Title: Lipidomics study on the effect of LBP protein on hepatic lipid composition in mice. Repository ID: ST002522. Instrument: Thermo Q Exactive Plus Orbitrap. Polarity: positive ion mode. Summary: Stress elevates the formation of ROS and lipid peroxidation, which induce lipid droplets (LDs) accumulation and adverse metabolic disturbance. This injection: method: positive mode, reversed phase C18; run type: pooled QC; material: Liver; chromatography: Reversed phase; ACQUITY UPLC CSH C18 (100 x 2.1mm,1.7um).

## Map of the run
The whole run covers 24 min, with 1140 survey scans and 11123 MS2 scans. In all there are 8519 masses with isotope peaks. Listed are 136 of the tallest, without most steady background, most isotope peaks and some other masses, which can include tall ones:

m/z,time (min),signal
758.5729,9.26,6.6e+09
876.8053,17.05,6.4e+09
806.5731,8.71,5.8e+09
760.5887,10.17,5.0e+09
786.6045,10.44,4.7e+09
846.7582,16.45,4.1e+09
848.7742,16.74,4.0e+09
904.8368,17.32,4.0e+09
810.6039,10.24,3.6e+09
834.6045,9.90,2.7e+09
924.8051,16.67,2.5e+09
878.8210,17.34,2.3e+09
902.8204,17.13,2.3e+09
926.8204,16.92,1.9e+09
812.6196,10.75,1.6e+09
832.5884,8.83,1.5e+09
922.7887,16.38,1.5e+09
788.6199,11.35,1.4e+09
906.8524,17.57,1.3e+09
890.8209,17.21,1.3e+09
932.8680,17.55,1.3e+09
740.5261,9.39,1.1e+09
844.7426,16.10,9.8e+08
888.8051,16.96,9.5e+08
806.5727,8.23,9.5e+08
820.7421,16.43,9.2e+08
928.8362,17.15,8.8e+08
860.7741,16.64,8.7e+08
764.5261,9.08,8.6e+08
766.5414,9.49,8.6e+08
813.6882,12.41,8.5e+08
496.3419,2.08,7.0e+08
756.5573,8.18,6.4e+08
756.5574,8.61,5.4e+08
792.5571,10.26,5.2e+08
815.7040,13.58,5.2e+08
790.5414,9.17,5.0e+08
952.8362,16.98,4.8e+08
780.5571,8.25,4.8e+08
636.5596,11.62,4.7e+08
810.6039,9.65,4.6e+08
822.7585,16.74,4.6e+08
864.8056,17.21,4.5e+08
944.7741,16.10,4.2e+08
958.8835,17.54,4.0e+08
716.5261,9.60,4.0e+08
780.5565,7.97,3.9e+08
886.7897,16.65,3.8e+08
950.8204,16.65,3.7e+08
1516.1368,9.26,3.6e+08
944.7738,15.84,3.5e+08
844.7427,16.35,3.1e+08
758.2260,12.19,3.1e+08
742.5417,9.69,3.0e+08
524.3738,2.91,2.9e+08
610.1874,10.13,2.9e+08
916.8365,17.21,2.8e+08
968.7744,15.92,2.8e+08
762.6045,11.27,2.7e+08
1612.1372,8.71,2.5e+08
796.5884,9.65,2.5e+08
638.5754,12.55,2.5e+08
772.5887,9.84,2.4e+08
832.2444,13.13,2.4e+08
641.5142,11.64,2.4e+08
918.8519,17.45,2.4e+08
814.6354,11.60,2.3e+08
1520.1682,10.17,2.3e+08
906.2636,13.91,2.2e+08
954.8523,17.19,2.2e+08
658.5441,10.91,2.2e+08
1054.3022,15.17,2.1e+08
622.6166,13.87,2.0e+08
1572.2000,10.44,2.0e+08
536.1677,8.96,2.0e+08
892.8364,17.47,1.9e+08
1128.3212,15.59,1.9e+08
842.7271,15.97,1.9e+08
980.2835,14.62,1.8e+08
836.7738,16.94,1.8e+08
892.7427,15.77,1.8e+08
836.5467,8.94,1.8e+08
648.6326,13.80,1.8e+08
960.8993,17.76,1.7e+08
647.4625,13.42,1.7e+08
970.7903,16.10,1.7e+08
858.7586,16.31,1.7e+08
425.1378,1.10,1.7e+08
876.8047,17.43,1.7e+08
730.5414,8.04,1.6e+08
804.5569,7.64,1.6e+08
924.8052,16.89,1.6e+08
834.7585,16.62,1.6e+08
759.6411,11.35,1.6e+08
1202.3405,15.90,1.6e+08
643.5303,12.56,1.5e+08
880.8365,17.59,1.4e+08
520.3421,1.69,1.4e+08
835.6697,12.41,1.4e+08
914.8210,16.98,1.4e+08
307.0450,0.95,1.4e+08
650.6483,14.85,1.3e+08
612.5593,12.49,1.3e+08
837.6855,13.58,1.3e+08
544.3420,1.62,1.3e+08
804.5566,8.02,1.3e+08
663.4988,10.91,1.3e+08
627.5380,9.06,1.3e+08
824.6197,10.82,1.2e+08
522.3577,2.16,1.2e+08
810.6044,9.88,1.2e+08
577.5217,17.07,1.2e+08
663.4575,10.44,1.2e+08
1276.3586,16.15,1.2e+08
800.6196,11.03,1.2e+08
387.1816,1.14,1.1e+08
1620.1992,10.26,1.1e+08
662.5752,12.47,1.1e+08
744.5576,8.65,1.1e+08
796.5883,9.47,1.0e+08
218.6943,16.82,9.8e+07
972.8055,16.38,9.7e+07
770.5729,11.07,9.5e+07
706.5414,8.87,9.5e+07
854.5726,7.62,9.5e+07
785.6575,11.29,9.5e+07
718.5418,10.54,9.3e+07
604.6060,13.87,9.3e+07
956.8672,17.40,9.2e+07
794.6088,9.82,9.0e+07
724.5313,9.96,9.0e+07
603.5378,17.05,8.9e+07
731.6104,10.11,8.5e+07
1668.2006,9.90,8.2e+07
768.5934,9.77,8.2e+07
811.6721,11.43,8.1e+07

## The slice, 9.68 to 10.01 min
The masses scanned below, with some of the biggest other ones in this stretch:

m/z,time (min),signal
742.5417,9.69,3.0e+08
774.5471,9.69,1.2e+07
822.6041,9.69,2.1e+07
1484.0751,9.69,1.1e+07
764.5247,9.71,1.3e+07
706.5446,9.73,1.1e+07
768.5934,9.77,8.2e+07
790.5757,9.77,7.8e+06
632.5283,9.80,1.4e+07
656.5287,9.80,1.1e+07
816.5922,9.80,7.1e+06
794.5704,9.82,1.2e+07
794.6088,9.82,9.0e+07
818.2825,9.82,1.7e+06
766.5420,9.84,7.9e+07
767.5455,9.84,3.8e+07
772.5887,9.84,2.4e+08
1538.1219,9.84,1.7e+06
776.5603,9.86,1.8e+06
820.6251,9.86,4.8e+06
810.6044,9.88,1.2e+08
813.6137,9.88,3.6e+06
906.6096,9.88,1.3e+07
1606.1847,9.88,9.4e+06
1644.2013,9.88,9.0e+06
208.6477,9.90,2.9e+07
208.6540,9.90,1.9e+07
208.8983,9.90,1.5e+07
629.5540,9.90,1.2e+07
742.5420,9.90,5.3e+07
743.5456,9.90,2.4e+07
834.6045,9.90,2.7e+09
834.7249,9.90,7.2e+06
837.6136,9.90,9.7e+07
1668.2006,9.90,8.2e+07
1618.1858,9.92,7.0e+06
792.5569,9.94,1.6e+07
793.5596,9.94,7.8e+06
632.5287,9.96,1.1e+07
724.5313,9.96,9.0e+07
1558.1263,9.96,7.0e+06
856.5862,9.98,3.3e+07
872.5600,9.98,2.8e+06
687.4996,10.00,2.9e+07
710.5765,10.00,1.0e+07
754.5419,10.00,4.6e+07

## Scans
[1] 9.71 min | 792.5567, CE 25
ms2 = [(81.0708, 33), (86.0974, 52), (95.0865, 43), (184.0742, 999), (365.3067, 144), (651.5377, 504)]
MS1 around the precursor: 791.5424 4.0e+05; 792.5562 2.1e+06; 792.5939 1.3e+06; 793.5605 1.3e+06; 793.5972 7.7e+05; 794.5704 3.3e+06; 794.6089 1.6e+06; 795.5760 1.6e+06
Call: Best ion formula, uncertain: C45H79NO8P+.
Peak assignments:
  86.0974: C5H12N+
  95.0865: C7H11+
  184.0742: C5H15NO4P+
  365.3067: C23H41O3+

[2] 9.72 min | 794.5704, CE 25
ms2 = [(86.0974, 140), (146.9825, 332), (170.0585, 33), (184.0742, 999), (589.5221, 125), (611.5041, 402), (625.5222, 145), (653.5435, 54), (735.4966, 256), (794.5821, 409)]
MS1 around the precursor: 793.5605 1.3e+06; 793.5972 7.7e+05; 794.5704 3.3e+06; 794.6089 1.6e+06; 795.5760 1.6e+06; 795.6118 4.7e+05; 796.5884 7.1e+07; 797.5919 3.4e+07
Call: Best ion formula, uncertain: C43H82NNaO8P+. Likely class: Glycerophospholipids.
Peak assignments:
  86.0974: C5H12N+
  146.9825: C2H5NaO4P+
  794.5821: precursor

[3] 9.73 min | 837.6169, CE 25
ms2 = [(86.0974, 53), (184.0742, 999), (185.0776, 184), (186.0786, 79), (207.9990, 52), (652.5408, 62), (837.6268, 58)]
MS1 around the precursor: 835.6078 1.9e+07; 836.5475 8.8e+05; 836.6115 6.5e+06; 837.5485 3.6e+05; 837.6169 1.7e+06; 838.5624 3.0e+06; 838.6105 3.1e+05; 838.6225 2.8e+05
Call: Best ion formula, uncertain: C47H86N2O8P+.
Peak assignments:
  86.0974: C5H12N+
  184.0742: C5H15NO4P+
  837.6268: precursor

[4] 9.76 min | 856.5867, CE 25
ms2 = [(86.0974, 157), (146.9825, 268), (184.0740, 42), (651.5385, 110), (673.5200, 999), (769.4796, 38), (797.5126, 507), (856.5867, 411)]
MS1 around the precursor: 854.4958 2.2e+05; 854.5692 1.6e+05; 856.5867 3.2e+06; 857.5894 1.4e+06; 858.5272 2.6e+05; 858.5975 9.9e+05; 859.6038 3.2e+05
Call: Tentatively the lipid PC 40:6 (C48H84NO8P, [M+Na]+).
Peak assignments:
  86.0974: C5H12N+
  146.9825: C2H5NaO4P+
  856.5867: precursor

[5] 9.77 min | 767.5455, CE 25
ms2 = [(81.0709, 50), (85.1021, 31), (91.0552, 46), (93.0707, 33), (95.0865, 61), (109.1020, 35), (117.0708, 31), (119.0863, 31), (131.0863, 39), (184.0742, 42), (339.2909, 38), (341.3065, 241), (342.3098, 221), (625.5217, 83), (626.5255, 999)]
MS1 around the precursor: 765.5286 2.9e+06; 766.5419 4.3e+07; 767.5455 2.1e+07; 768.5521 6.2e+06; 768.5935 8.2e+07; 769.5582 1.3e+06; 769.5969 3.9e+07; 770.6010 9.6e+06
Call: Best ion formula, uncertain: C43H77NO8P+. The selected precursor is its M+1 isotope peak.

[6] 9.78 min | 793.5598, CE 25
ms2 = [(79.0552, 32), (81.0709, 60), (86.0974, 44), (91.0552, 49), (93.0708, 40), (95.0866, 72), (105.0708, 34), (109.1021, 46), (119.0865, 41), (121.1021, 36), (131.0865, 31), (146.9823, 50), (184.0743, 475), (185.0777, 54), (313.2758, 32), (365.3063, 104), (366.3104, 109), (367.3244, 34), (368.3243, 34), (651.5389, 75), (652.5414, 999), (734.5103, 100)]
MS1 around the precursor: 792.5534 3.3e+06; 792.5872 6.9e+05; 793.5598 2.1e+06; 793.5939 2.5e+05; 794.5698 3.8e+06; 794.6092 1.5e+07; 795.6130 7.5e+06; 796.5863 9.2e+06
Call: Ion formula C45H79NO8P+; adduct and structure open. The selected precursor is its M+1 isotope peak.

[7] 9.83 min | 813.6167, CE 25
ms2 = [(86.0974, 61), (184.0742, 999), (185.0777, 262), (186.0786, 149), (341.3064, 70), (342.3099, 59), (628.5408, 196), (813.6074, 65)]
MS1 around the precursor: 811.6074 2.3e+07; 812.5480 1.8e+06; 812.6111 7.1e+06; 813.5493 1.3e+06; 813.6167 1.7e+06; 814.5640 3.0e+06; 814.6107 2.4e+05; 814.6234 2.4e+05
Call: Best ion formula, uncertain: C45H86N2O8P+.
Peak assignments:
  86.0974: C5H12N+
  184.0742: C5H15NO4P+

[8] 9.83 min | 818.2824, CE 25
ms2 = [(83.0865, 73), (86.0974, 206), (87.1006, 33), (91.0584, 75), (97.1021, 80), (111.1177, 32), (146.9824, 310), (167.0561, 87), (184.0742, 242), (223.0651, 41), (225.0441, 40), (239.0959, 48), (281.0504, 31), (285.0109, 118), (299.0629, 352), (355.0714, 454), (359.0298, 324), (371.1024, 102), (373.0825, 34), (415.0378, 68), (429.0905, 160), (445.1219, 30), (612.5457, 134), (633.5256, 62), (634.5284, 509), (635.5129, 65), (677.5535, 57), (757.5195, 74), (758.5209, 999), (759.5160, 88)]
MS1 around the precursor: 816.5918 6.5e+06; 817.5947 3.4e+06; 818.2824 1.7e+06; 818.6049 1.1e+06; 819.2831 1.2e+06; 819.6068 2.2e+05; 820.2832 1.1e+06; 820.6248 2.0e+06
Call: Low-mass fragments fit 97.1021 C7H13+, 86.0974 C5H12N+, 83.0865 C6H11+. Formula: undetermined. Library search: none.

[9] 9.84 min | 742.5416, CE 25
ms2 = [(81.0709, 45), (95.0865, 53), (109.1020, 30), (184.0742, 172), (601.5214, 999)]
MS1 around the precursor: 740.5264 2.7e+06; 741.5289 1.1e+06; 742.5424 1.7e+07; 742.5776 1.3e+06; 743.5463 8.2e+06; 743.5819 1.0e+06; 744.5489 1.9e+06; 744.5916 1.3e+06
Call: Ion formula C41H77NO8P+; adduct and structure open.

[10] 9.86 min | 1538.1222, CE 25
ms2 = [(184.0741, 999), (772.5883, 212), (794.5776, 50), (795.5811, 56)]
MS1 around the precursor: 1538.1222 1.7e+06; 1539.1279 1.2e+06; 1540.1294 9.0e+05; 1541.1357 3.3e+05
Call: Lipid PC 34:2 (C42H80NO8P, [2M+Na]+); chains and positions are not fixed. This ion alone may not settle the call.

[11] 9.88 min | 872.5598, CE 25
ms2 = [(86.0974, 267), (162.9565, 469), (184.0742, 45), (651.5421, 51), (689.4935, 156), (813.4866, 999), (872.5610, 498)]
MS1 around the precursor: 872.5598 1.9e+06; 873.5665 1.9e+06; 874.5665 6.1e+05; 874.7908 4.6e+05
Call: Comes out with scan 4, and together they fit one molecule, C48H84NO8P, as [M+Na]+ there and [M+K]+ here. So this ion is probably C48H84KNO8P+.

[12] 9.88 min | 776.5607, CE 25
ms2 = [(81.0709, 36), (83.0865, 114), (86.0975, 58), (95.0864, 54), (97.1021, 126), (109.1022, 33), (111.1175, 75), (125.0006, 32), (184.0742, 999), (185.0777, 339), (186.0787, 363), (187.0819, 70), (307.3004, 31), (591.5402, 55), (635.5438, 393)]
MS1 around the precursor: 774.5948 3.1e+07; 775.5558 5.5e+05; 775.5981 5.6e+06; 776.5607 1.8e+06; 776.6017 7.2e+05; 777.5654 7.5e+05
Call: Best ion formula, uncertain: C45H79NO7P+. Likely class: Glycerophospholipids. A better scan would help confirm this.
Peak assignments:
  83.0865: C6H11+
  86.0975: C5H12N+
  95.0864: C7H11+
  97.1021: C7H13+
  111.1175: C8H15+
  184.0742: C5H15NO4P+
  186.0787: C8H12NO4+
  591.5402: C38H71O4+

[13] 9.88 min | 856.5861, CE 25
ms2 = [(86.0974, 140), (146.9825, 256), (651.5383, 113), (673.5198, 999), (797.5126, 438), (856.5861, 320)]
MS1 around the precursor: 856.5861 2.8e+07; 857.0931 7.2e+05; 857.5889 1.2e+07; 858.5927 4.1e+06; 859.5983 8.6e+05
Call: Tentatively the lipid PC 40:6 (C48H84NO8P, [M+Na]+).
Peak assignments:
  86.0974: C5H12N+
  146.9825: C2H5NaO4P+
  856.5861: precursor

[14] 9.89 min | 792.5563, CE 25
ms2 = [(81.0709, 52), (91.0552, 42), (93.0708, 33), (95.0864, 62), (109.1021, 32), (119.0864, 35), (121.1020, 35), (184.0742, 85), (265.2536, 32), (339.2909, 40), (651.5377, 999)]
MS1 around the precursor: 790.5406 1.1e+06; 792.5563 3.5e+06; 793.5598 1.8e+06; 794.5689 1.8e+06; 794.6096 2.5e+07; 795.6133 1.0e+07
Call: Ion formula C45H79NO8P+; adduct and structure open.

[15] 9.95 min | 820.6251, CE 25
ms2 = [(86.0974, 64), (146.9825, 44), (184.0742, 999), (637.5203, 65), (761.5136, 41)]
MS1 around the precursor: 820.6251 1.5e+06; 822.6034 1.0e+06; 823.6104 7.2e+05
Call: C48H87NO7P+; most likely C48H86NO7P as [M+H]+. No structure assigned.
Peak assignments:
  86.0974: C5H12N+
  184.0742: C5H15NO4P+
  637.5203: C35H74O7P+

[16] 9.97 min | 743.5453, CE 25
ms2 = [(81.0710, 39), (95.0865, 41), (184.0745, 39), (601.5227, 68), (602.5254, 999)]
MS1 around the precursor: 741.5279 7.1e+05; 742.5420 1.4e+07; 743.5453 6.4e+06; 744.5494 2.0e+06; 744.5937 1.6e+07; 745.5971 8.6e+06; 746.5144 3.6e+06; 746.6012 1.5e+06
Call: Ion formula C41H77NO8P+; adduct and structure open. The selected precursor is its M+1 isotope peak.

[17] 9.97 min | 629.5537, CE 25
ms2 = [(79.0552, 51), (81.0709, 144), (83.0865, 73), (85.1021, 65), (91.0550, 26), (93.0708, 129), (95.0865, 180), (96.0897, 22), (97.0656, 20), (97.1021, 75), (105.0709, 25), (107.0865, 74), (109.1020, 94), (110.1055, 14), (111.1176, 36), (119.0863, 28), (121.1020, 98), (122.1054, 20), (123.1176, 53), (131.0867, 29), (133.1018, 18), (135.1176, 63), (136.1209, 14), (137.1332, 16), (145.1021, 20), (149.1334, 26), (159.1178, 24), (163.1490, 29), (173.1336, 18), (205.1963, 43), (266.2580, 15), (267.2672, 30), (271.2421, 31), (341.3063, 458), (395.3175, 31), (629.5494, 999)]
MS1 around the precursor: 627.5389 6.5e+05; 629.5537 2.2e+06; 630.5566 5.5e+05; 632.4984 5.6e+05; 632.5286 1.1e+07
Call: Low-mass fragments fit 163.1490 C12H19+, 159.1178 C12H15+, 149.1334 C11H17+, 135.1176 C10H15+, 131.0867 C10H11+, 123.1176 C9H15+, 121.1020 C9H13+, 119.0863 C9H11+, 111.1176 C8H15+, 109.1020 C8H13+, 107.0865 C8H11+, 105.0709 C8H9+, 97.1021 C7H13+, 95.0865 C7H11+, 93.0708 C7H9+, 91.0550 C7H7+, 85.1021 C6H13+, 83.0865 C6H11+, 81.0709 C6H9+, 79.0552 C6H7+. Formula: undetermined. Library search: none.

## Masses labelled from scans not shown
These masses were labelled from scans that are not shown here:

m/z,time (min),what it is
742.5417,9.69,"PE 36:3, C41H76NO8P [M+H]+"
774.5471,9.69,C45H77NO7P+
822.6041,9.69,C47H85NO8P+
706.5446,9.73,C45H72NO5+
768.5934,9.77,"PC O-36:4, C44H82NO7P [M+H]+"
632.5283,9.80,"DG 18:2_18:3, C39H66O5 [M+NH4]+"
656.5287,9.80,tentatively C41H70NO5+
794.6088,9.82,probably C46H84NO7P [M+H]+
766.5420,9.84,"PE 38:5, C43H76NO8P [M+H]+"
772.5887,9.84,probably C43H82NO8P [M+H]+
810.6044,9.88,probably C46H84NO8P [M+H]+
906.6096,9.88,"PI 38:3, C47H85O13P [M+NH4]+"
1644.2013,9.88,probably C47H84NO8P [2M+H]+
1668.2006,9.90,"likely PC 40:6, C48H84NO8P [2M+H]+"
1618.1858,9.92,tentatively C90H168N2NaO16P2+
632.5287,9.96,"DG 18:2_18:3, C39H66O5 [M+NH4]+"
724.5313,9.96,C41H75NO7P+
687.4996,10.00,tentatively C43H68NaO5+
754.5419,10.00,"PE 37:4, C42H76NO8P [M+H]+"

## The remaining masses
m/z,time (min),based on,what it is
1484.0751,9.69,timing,probably [2M+H]+ of the molecule that gives 742.5417 (PE 36:3)
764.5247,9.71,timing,probably [M+Na]+ of the molecule that gives 742.5417 (PE 36:3)
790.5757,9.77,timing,probably [M+Na]+ of the molecule that gives 768.5934 (PC O-36:4)
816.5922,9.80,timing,probably [M+Na]+ of the molecule that gives 794.6088 (C46H84NO7P)
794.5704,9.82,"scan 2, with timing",probably [M+Na]+ of the molecule that gives 772.5887 (C43H82NO8P)
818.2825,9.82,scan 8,unknown
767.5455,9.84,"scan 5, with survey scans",probably an isotope peak of 766.5420
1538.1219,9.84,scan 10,"likely PC 34:2, C42H80NO8P [2M+Na]+"
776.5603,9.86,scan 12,tentatively C45H79NO7P+
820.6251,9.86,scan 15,probably C48H86NO7P [M+H]+
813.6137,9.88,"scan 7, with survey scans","probably an isotope peak of 810.6044, and not the ion that its scan alone suggests"
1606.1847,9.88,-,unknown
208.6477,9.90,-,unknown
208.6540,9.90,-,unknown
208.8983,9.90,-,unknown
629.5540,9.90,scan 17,unknown
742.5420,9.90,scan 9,probably C41H77NO8P+
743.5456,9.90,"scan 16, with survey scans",probably an isotope peak of 742.5420
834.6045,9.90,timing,probably [M+H]+ of the molecule that gives 1668.2006 (likely PC 40:6)
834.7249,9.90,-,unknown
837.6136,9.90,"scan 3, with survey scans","probably an isotope peak of 834.6045, and not the ion that its scan alone suggests"
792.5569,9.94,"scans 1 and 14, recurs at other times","tentatively C45H79NO8P+ (perhaps background, or a peak's tail)"
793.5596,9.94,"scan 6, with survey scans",probably an isotope peak of 792.5569
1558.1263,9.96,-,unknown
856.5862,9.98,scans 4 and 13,"tentatively PC 40:6, C48H84NO8P [M+Na]+"
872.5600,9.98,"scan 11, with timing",probably [M+K]+ of the molecule that gives 856.5862 (tentatively PC 40:6)
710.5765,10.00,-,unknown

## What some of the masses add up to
- At 9.69 min, 3 masses probably come from one molecule, PE 36:3 (C41H76NO8P): 742.5417 [M+H]+, 764.5247 [M+Na]+ and 1484.0751 [2M+H]+.
- At 9.77 min, 2 masses probably come from one molecule, PC O-36:4 (C44H82NO7P): 768.5934 [M+H]+ and 790.5757 [M+Na]+.
- At 9.82 min, 2 masses probably come from one molecule, C46H84NO7P: 794.6088 [M+H]+ and 816.5922 [M+Na]+.
- At 9.84 min, 2 masses probably come from one molecule, C43H82NO8P: 772.5887 [M+H]+ and 794.5704 [M+Na]+.
- At 9.90 min, 2 masses probably come from one molecule, likely PC 40:6 (C48H84NO8P): 1668.2006 [2M+H]+ and 834.6045 [M+H]+.
- At 9.98 min, 2 masses probably come from one molecule, tentatively PC 40:6 (C48H84NO8P): 856.5862 [M+Na]+ and 872.5600 [M+K]+.